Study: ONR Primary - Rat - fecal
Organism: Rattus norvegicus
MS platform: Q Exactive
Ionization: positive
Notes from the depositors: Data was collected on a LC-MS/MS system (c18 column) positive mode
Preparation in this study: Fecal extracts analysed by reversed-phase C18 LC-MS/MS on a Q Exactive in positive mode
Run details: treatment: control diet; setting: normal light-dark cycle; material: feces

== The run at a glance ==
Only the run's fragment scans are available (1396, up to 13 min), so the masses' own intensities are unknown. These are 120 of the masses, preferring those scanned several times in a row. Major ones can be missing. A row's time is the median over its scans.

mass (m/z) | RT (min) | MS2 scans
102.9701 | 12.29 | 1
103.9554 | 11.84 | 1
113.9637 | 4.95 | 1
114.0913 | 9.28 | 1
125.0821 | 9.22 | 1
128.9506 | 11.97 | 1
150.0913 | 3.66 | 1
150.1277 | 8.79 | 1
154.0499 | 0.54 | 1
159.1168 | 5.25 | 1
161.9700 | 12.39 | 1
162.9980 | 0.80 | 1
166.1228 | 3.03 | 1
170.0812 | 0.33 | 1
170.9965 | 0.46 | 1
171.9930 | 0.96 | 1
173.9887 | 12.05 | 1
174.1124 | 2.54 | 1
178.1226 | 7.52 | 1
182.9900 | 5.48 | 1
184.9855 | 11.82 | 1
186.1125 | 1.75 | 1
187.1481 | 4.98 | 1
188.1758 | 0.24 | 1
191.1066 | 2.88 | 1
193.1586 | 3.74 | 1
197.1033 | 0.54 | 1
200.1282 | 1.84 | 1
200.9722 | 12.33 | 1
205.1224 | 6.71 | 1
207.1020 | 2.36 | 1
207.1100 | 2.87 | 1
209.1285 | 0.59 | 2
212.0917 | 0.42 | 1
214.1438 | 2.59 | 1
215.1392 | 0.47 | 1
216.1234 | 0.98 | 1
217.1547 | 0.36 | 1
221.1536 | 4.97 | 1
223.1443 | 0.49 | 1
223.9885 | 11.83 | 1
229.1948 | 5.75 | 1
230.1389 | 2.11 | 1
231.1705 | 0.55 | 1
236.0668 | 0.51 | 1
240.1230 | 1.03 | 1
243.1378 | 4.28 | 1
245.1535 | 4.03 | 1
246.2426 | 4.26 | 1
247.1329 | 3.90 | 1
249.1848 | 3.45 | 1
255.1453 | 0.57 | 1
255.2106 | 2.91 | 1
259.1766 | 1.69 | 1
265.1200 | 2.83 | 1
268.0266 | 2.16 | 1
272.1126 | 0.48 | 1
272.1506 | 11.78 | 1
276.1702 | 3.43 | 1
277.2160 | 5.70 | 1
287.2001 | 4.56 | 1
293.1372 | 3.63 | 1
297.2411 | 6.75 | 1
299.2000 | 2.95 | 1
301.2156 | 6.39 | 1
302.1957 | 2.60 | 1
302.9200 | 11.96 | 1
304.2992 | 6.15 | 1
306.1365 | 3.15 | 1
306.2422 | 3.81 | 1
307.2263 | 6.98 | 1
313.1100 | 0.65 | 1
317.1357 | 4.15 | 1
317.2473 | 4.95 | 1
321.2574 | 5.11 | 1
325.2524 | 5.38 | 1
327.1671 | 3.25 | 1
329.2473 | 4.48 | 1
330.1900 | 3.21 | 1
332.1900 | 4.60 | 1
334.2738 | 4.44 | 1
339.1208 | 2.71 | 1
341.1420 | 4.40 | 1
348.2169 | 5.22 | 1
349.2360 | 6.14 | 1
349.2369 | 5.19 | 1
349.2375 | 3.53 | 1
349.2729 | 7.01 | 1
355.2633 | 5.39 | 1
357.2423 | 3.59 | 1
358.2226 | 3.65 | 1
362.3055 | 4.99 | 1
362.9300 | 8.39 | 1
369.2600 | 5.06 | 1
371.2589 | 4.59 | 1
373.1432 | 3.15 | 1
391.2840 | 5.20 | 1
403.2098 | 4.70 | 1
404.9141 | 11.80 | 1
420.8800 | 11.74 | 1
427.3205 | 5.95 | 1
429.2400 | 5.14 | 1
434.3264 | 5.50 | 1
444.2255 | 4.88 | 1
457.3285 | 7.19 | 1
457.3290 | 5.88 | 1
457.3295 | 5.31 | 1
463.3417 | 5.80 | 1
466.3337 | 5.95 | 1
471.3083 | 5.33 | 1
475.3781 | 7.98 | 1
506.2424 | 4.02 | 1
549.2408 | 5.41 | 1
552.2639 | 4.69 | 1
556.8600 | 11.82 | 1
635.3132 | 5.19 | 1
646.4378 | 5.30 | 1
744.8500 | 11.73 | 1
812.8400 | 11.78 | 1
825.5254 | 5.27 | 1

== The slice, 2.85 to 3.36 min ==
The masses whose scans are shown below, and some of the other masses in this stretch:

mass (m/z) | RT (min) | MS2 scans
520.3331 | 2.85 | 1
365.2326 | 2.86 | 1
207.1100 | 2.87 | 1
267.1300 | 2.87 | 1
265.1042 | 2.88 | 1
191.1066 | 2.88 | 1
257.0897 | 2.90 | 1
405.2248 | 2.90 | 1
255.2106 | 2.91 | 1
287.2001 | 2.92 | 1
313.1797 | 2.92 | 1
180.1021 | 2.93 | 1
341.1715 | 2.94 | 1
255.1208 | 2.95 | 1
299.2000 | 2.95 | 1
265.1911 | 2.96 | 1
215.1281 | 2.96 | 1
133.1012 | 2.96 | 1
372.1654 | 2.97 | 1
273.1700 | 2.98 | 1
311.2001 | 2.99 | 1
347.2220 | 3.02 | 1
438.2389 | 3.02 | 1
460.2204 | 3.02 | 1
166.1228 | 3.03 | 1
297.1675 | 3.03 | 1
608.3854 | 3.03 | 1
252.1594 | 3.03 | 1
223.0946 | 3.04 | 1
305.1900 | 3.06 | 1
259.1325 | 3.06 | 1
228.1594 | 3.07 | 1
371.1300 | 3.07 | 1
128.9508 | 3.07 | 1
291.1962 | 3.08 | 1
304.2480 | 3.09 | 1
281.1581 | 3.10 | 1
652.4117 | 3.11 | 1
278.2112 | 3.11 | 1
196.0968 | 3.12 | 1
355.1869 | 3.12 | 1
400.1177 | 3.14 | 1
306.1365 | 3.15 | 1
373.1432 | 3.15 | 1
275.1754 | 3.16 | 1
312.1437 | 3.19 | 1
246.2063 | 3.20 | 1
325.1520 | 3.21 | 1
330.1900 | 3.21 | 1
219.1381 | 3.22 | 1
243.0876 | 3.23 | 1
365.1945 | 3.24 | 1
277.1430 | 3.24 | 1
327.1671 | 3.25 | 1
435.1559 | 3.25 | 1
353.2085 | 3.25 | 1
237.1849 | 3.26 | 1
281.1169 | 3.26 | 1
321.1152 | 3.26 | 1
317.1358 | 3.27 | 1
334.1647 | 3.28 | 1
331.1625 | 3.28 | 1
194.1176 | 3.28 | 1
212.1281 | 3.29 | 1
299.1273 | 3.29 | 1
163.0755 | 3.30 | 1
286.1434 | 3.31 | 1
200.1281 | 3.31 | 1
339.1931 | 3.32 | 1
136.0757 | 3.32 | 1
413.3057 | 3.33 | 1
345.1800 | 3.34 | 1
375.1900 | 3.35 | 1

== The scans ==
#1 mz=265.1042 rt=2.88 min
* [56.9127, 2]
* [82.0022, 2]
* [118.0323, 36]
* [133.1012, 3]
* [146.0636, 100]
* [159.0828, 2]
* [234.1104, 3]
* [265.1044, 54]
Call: Ion formula C12H18NaO5+; adduct and structure open. Another ion of the same compound would help confirm this. Some main peaks are unassigned, so the spectrum may be mixed.

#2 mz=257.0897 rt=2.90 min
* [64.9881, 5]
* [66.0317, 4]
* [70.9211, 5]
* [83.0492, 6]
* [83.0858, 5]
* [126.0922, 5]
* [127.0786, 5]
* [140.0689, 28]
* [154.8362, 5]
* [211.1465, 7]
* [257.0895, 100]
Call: C12H14N2NaO3+; most likely C12H14N2O3 as [M+Na]+. No structure assigned.

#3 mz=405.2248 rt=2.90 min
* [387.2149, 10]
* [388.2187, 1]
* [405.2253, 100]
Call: C21H34NaO6+; most likely C21H34O6 as [M+Na]+. No structure assigned.
Chance of each structure for C21H34O6 [M+Na]+: Sarcostin, CC(O)C1(O)CCC2(O)C3(O)CC=C4CC(O)CCC4(C)C3CC(O)C12C (0.16); CC(O)C1(O)CCC2(O)C3CC=C4CC(O)CCC4(C)C3C(O)C2(O)C1C (0.03); other (0.81)
Peak formulas, by exact mass: m/z 387.2149 C21H32NaO5+; m/z 405.2253 C21H34NaO6+ (precursor)

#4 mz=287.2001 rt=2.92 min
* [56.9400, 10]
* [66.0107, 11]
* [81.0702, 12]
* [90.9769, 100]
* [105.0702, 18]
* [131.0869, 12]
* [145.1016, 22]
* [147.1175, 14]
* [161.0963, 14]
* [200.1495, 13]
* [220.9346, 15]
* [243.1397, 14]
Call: Tentative composition C19H27O2+. Some main peaks are unassigned, so the spectrum may be mixed.

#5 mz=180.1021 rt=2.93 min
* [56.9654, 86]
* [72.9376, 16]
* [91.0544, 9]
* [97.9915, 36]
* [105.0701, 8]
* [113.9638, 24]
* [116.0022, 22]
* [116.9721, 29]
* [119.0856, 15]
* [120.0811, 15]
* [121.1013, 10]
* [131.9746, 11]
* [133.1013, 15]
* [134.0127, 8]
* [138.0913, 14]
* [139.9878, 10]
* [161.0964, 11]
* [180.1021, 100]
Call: Ion formula C10H14NO2+; adduct and structure open. This scan alone may not settle the call. Some main peaks are unassigned, so the spectrum may be mixed.

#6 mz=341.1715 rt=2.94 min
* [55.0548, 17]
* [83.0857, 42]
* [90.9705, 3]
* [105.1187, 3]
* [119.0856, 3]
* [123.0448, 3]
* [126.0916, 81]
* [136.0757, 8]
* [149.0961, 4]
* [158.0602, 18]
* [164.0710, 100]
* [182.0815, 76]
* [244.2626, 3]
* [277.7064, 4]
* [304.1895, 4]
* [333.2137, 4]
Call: Tentative composition C16H25N2O6+. This scan alone may not settle the call.
Peak formulas, by exact mass: m/z 55.0548 C4H7+; m/z 83.0857 C6H11+; m/z 126.0916 C7H12NO+; m/z 136.0757 C8H10NO+; m/z 158.0602 C10H8NO+; m/z 164.0710 C9H10NO2+; m/z 182.0815 C9H12NO3+

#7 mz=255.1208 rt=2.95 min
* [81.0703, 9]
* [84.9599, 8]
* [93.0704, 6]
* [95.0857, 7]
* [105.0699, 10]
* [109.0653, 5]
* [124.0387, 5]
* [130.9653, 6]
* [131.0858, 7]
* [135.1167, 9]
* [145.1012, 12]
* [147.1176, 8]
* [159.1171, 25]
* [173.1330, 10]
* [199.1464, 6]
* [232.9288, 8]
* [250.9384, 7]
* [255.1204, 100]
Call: Likely inorganic or metal-containing ion. This scan alone may not settle the call.

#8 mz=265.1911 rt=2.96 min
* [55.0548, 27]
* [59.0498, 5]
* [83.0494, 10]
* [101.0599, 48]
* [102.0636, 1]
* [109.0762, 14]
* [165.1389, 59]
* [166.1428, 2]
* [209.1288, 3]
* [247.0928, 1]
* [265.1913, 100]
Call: Tentative composition C15H25N2O2+.
Peak formulas, by exact mass: m/z 55.0548 C4H7+; m/z 59.0498 C3H7O+; m/z 83.0494 C5H7O+; m/z 101.0599 C5H9O2+; m/z 109.0762 C6H9N2+; m/z 165.1389 C10H17N2+; m/z 209.1288 C11H17N2O2+; m/z 265.1913 C15H25N2O2+ (precursor)

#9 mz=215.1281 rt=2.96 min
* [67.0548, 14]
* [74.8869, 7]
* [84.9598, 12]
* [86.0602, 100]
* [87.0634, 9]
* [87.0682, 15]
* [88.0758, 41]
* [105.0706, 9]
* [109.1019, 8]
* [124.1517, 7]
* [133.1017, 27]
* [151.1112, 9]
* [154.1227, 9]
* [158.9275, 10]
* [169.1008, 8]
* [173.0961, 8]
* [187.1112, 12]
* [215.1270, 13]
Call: Ion formula C11H19O4+; adduct and structure open. This scan alone may not settle the call. Some main peaks are unassigned, so the spectrum may be mixed.

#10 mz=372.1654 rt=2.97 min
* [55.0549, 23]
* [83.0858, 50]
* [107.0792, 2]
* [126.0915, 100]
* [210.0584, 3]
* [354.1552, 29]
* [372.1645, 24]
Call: Level 4: C17H26NO8+.
Peak formulas, by exact mass: m/z 55.0549 C4H7+; m/z 83.0858 C6H11+; m/z 126.0915 C7H12NO+; m/z 354.1552 C17H24NO7+; m/z 372.1645 C17H26NO8+ (precursor)

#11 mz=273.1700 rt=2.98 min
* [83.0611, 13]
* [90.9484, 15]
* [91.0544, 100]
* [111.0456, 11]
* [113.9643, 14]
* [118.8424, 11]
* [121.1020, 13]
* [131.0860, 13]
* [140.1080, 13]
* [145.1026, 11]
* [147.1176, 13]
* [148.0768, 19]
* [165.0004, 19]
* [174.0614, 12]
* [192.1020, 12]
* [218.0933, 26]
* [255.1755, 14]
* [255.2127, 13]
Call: Fragments with one fitting formula: 121.1020 C9H13+, 83.0611 C4H7N2+. No confident formula. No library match.

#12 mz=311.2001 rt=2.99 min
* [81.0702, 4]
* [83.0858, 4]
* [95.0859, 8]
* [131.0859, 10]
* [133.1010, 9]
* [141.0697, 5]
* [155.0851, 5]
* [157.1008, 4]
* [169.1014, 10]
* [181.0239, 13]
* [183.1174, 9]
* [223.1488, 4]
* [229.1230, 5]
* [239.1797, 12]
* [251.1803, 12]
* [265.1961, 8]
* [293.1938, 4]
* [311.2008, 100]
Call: Ion formula C21H27O2+; adduct and structure open.
Peak formulas, by exact mass: m/z 81.0702 C6H9+; m/z 83.0858 C6H11+; m/z 95.0859 C7H11+; m/z 131.0859 C10H11+; m/z 133.1010 C10H13+; m/z 141.0697 C11H9+; m/z 155.0851 C12H11+; m/z 157.1008 C12H13+; m/z 169.1014 C13H13+; m/z 183.1174 C14H15+; m/z 223.1488 C17H19+; m/z 229.1230 C15H17O2+; m/z 239.1797 C18H23+; m/z 251.1803 C19H23+; m/z 265.1961 C20H25+; m/z 311.2008 C21H27O2+ (precursor)

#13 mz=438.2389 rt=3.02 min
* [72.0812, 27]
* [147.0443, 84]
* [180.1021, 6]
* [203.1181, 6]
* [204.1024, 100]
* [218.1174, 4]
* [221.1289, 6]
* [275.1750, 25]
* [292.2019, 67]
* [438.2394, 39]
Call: [M+H]+ of C25H31N3O4. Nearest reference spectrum Dicoumaroyl Spermidine, O=C(C=Cc1ccc(O)cc1)NCCCCNCCCNC(=O)C=Cc1ccc(O)cc1; the fit is partial, so an isomer is as likely.
Peak formulas, by exact mass: m/z 72.0812 C4H10N+; m/z 147.0443 C9H7O2+; m/z 203.1181 C12H15N2O+; m/z 204.1024 C12H14NO2+; m/z 221.1289 C12H17N2O2+; m/z 275.1750 C16H23N2O2+; m/z 292.2019 C16H26N3O2+; m/z 438.2394 C25H32N3O4+ (precursor)

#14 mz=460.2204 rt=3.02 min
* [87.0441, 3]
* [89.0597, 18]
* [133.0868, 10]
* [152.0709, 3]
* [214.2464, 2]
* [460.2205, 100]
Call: Elutes with scan 13, and the two masses fit one molecule, C25H31N3O4, as [M+H]+ there and [M+Na]+ here. Tentatively Dicoumaroyl Spermidine, O=C(C=Cc1ccc(O)cc1)NCCCCNCCCNC(=O)C=Cc1ccc(O)cc1 or a related isomer (C25H31N3O4, [M+Na]+). Another ion of the same compound would help confirm this.
Peak formulas, by exact mass: m/z 87.0441 C4H7O2+; m/z 152.0709 C8H10NO2+; m/z 460.2205 C25H31N3NaO4+ (precursor)

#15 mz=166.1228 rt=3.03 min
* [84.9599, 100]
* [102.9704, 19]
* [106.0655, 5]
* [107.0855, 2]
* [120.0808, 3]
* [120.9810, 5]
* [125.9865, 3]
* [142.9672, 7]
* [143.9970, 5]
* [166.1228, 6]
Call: Tentative composition C10H16NO+. Some main peaks are unassigned, so the spectrum may be mixed.

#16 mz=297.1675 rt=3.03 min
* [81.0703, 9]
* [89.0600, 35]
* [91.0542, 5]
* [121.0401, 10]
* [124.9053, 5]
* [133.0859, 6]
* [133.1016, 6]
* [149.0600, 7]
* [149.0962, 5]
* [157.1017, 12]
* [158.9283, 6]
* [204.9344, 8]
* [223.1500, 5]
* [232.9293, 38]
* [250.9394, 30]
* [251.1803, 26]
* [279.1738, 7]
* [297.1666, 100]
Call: Likely inorganic or metal-containing ion. This scan alone may not settle the call.

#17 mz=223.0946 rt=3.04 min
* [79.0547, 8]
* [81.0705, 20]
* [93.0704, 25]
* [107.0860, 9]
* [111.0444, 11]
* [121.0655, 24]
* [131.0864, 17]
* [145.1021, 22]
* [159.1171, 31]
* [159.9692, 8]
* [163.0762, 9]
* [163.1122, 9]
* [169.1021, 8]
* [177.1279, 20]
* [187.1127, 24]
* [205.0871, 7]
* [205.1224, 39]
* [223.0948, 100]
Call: Tentative composition C10H16NaO4+. This scan alone may not settle the call.

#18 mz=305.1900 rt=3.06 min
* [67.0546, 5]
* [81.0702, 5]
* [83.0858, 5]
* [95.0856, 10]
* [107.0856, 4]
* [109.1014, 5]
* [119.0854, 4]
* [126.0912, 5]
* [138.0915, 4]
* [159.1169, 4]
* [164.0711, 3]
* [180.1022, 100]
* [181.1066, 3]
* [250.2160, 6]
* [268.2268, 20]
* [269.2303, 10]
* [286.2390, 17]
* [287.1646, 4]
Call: Fragments with one fitting formula: 109.1014 C8H13+, 95.0856 C7H11+, 83.0858 C6H11+, 67.0546 C5H7+. No confident formula. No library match.

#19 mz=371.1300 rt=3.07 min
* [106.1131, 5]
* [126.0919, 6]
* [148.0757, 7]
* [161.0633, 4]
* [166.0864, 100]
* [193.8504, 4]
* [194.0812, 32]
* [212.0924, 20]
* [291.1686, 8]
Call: Fragments with one fitting formula: 126.0919 C7H12NO+. Ranked ion formulas (unconfirmed): C12H23N2O11+ 0.21. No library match.

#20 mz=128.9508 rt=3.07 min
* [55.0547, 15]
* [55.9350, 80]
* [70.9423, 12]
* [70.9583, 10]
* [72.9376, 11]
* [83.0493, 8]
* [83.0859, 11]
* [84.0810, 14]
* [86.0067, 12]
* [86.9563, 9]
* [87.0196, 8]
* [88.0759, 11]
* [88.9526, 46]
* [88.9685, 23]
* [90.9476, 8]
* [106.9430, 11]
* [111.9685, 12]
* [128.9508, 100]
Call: Likely iron adduct ion: FeC2H3NO2+.

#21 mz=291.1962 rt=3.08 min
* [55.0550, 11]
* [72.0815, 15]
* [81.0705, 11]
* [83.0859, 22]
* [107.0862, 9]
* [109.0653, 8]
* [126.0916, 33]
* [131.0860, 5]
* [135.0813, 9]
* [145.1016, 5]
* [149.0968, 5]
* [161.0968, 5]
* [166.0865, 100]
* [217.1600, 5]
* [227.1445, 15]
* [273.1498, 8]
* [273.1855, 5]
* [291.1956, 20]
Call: Tentative composition C18H27O3+. This scan alone may not settle the call. Some main peaks are unassigned, so the spectrum may be mixed.

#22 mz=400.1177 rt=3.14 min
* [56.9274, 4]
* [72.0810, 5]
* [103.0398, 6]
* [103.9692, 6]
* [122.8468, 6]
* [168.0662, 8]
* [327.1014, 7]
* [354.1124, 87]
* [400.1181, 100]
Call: C24H18NO5+ fits the precursor's mass; [M+H]+ of C24H17NO5. Structure not assigned.
Peak formulas, by exact mass: m/z 103.0398 C4H7O3+; m/z 168.0662 C8H10NO3+; m/z 327.1014 C22H15O3+; m/z 354.1124 C23H16NO3+; m/z 400.1181 C24H18NO5+ (precursor)

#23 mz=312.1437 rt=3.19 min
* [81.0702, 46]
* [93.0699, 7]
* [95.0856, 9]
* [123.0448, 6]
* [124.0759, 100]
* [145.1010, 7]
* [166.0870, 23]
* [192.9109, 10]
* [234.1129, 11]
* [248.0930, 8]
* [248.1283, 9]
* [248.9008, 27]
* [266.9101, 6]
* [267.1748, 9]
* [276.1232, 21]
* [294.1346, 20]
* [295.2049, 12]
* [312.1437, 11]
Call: Tentative composition C15H22NO6+.
Peak formulas, by exact mass: m/z 81.0702 C6H9+; m/z 93.0699 C7H9+; m/z 95.0856 C7H11+; m/z 123.0448 C7H7O2+; m/z 124.0759 C7H10NO+; m/z 145.1010 C11H13+; m/z 166.0870 C9H12NO2+; m/z 234.1129 C13H16NO3+; m/z 248.0930 C13H14NO4+; m/z 248.1283 C14H18NO3+; m/z 276.1232 C15H18NO4+; m/z 294.1346 C15H20NO5+; m/z 312.1437 C15H22NO6+ (precursor)

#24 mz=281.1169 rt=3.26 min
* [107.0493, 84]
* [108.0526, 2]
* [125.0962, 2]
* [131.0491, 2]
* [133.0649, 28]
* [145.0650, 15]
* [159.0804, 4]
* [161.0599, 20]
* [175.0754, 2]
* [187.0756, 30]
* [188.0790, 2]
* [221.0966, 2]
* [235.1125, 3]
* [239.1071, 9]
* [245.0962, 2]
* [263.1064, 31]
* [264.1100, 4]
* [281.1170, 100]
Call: Ion formula C18H17O3+; adduct and structure open.
Peak formulas, by exact mass: m/z 107.0493 C7H7O+; m/z 133.0649 C9H9O+; m/z 145.0650 C10H9O+; m/z 159.0804 C11H11O+; m/z 161.0599 C10H9O2+; m/z 187.0756 C12H11O2+; m/z 239.1071 C16H15O2+; m/z 263.1064 C18H15O2+; m/z 281.1170 C18H17O3+ (precursor)

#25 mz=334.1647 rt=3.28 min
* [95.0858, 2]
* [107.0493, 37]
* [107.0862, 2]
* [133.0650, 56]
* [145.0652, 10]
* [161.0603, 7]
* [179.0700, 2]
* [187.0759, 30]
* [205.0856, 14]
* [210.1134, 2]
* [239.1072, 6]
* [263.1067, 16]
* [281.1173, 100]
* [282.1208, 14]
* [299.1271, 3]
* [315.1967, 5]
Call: C18H24NO5+; most likely C18H20O5 as [M+NH4]+. No structure assigned.
Peak formulas, by exact mass: m/z 107.0493 C7H7O+; m/z 133.0650 C9H9O+; m/z 145.0652 C10H9O+; m/z 161.0603 C10H9O2+; m/z 187.0759 C12H11O2+; m/z 205.0856 C12H13O3+; m/z 239.1072 C16H15O2+; m/z 263.1067 C18H15O2+; m/z 281.1173 C18H17O3+

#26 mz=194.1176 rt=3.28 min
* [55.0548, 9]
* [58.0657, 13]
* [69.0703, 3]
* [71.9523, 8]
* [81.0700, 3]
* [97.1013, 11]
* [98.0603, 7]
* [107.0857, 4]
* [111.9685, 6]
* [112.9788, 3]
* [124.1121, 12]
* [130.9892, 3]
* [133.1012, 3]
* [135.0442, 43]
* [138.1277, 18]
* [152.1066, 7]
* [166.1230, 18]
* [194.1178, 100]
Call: Ion formula C11H16NO2+; adduct and structure open.
Peak formulas, by exact mass: m/z 55.0548 C4H7+; m/z 58.0657 C3H8N+; m/z 69.0703 C5H9+; m/z 81.0700 C6H9+; m/z 97.1013 C7H13+; m/z 98.0603 C5H8NO+; m/z 107.0857 C8H11+; m/z 124.1121 C8H14N+; m/z 133.1012 C10H13+; m/z 135.0442 C8H7O2+; m/z 138.1277 C9H16N+; m/z 152.1066 C9H14NO+; m/z 166.1230 C10H16NO+; m/z 194.1178 C11H16NO2+ (precursor)

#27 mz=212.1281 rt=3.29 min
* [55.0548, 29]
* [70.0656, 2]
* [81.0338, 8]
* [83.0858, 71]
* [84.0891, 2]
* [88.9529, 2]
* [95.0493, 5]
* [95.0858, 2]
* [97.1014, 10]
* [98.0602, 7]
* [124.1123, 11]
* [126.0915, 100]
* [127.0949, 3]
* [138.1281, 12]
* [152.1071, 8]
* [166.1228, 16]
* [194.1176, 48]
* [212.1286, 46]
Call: Ion formula C11H18NO3+; adduct and structure open.
Peak formulas, by exact mass: m/z 55.0548 C4H7+; m/z 81.0338 C5H5O+; m/z 83.0858 C6H11+; m/z 95.0493 C6H7O+; m/z 97.1014 C7H13+; m/z 98.0602 C5H8NO+; m/z 124.1123 C8H14N+; m/z 126.0915 C7H12NO+; m/z 138.1281 C9H16N+; m/z 152.1071 C9H14NO+; m/z 166.1228 C10H16NO+; m/z 194.1176 C11H16NO2+; m/z 212.1286 C11H18NO3+ (precursor)

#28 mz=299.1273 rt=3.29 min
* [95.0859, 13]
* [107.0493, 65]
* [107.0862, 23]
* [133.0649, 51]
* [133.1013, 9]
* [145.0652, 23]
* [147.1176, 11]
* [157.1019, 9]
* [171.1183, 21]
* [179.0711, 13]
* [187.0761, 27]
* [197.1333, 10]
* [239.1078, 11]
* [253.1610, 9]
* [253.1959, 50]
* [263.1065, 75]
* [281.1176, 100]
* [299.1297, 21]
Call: Appears at about the same time as scan 25, and together they fit one molecule, C18H20O5, as [M+NH4]+ there and [M+H-H2O]+ here. Without that clue: C18H18O4, [M+H]+: Enterolactone or an isomer (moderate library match). O=C1OCC(Cc2cccc(O)c2)C1Cc1cccc(O)c1.
Peak formulas, by exact mass: m/z 107.0493 C7H7O+; m/z 133.0649 C9H9O+; m/z 145.0652 C10H9O+; m/z 179.0711 C10H11O3+; m/z 187.0761 C12H11O2+; m/z 239.1078 C16H15O2+; m/z 263.1065 C18H15O2+; m/z 281.1176 C18H17O3+; m/z 299.1297 C18H19O4+ (precursor)

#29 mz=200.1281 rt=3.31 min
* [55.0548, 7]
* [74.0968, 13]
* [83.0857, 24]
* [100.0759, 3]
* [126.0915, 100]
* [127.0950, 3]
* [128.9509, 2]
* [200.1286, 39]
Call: Ion formula C10H18NO3+; adduct and structure open.
Peak formulas, by exact mass: m/z 55.0548 C4H7+; m/z 74.0968 C4H12N+; m/z 83.0857 C6H11+; m/z 126.0915 C7H12NO+; m/z 200.1286 C10H18NO3+ (precursor)

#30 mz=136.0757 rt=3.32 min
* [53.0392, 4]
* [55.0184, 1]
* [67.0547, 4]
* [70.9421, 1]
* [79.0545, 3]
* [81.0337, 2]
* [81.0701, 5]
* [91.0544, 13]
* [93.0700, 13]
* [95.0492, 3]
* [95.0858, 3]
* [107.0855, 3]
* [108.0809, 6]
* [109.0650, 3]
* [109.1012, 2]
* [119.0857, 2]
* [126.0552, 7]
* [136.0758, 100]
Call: Ion formula C8H10NO+; adduct and structure open.
Peak formulas, by exact mass: m/z 53.0392 C4H5+; m/z 55.0184 C3H3O+; m/z 67.0547 C5H7+; m/z 79.0545 C6H7+; m/z 81.0337 C5H5O+; m/z 81.0701 C6H9+; m/z 91.0544 C7H7+; m/z 93.0700 C7H9+; m/z 95.0492 C6H7O+; m/z 108.0809 C7H10N+; m/z 109.0650 C7H9O+; m/z 136.0758 C8H10NO+ (precursor)

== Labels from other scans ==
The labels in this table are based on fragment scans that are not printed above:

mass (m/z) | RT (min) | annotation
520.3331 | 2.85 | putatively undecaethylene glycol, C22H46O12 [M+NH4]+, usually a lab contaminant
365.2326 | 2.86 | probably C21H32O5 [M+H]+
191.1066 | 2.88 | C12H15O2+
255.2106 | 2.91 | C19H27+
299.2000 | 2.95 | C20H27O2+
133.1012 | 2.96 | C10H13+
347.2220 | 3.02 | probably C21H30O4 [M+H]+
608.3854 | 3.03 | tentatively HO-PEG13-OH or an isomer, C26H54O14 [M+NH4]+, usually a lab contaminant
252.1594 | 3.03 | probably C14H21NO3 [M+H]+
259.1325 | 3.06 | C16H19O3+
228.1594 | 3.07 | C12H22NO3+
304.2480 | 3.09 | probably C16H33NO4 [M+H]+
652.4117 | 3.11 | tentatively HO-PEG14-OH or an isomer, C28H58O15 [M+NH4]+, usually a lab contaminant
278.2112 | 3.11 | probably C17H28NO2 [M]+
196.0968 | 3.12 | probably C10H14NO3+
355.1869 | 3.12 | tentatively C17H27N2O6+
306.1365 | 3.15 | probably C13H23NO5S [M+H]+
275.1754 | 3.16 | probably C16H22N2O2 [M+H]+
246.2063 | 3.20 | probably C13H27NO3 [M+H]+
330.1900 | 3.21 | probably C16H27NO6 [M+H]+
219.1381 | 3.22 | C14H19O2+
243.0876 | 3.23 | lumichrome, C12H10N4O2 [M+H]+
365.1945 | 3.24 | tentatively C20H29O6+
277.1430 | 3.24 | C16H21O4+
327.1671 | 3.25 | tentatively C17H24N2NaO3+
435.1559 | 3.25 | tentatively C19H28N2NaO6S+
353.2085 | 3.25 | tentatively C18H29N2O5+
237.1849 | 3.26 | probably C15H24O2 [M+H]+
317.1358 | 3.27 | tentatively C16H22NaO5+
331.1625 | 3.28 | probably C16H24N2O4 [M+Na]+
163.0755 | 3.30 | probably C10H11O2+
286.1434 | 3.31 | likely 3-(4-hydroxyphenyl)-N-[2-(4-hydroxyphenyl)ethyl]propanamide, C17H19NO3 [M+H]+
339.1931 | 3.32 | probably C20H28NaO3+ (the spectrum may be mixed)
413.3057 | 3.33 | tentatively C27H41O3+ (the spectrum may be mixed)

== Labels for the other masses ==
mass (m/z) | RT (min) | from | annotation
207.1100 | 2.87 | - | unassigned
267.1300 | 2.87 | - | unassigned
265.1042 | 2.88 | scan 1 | probably C12H18NaO5+ (the spectrum may be mixed)
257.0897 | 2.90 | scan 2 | probably C12H14N2O3 [M+Na]+
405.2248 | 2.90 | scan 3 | probably C21H34O6 [M+Na]+
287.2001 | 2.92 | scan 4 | tentatively C19H27O2+ (the spectrum may be mixed)
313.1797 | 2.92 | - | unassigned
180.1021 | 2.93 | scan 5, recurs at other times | probably C10H14NO2+ (the spectrum may be mixed) (perhaps background, or a peak's tail)
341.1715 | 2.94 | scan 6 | tentatively C16H25N2O6+
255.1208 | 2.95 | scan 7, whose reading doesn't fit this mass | unassigned
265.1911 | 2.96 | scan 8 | tentatively C15H25N2O2+
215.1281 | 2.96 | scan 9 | probably C11H19O4+ (the spectrum may be mixed)
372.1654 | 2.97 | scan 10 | C17H26NO8+
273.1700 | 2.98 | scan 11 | unassigned
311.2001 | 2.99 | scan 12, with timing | probably [M+H-2H2O]+ of the molecule that gives 347.2220 (C21H30O4)
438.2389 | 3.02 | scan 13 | tentatively Dicoumaroyl Spermidine or an isomer, C25H31N3O4 [M+H]+
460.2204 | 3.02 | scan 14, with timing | probably [M+Na]+ of the molecule that gives 438.2389 (tentatively Dicoumaroyl Spermidine or an isomer)
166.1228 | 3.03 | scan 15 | tentatively C10H16NO+ (the spectrum may be mixed)
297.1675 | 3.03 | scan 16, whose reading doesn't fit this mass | unassigned
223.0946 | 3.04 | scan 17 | tentatively C10H16NaO4+
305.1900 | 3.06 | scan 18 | unassigned
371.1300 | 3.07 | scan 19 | unassigned
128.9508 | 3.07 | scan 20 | probably an iron adduct ion
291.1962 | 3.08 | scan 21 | tentatively C18H27O3+ (the spectrum may be mixed)
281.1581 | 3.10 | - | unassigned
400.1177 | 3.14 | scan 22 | probably C24H17NO5 [M+H]+
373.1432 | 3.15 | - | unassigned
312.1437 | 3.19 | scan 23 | tentatively C15H22NO6+
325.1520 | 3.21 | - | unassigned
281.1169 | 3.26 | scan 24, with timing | probably [M+H-H2O]+ of the molecule that gives 299.1273 (tentatively Enterolactone or an isomer)
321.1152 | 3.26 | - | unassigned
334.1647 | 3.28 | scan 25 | probably C18H20O5 [M+NH4]+
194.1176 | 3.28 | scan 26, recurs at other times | C11H16NO2+ (perhaps background, or a peak's tail)
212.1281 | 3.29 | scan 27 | C11H18NO3+
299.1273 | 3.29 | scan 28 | tentatively Enterolactone or an isomer, C18H18O4 [M+H]+
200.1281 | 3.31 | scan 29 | C10H18NO3+
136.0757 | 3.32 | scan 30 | C8H10NO+
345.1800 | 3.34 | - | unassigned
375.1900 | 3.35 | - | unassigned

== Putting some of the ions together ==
- At 3.02 min, 2 masses probably come from one molecule, C21H30O4: 347.2220 [M+H]+ and 311.2001 [M+H-2H2O]+.
- At 3.02 min, 2 masses probably come from one molecule, tentatively Dicoumaroyl Spermidine or an isomer (C25H31N3O4): 438.2389 [M+H]+ and 460.2204 [M+Na]+.
- At 3.29 min, 2 masses probably come from one molecule, tentatively Enterolactone or an isomer (C18H18O4): 299.1273 [M+H]+ and 281.1169 [M+H-H2O]+.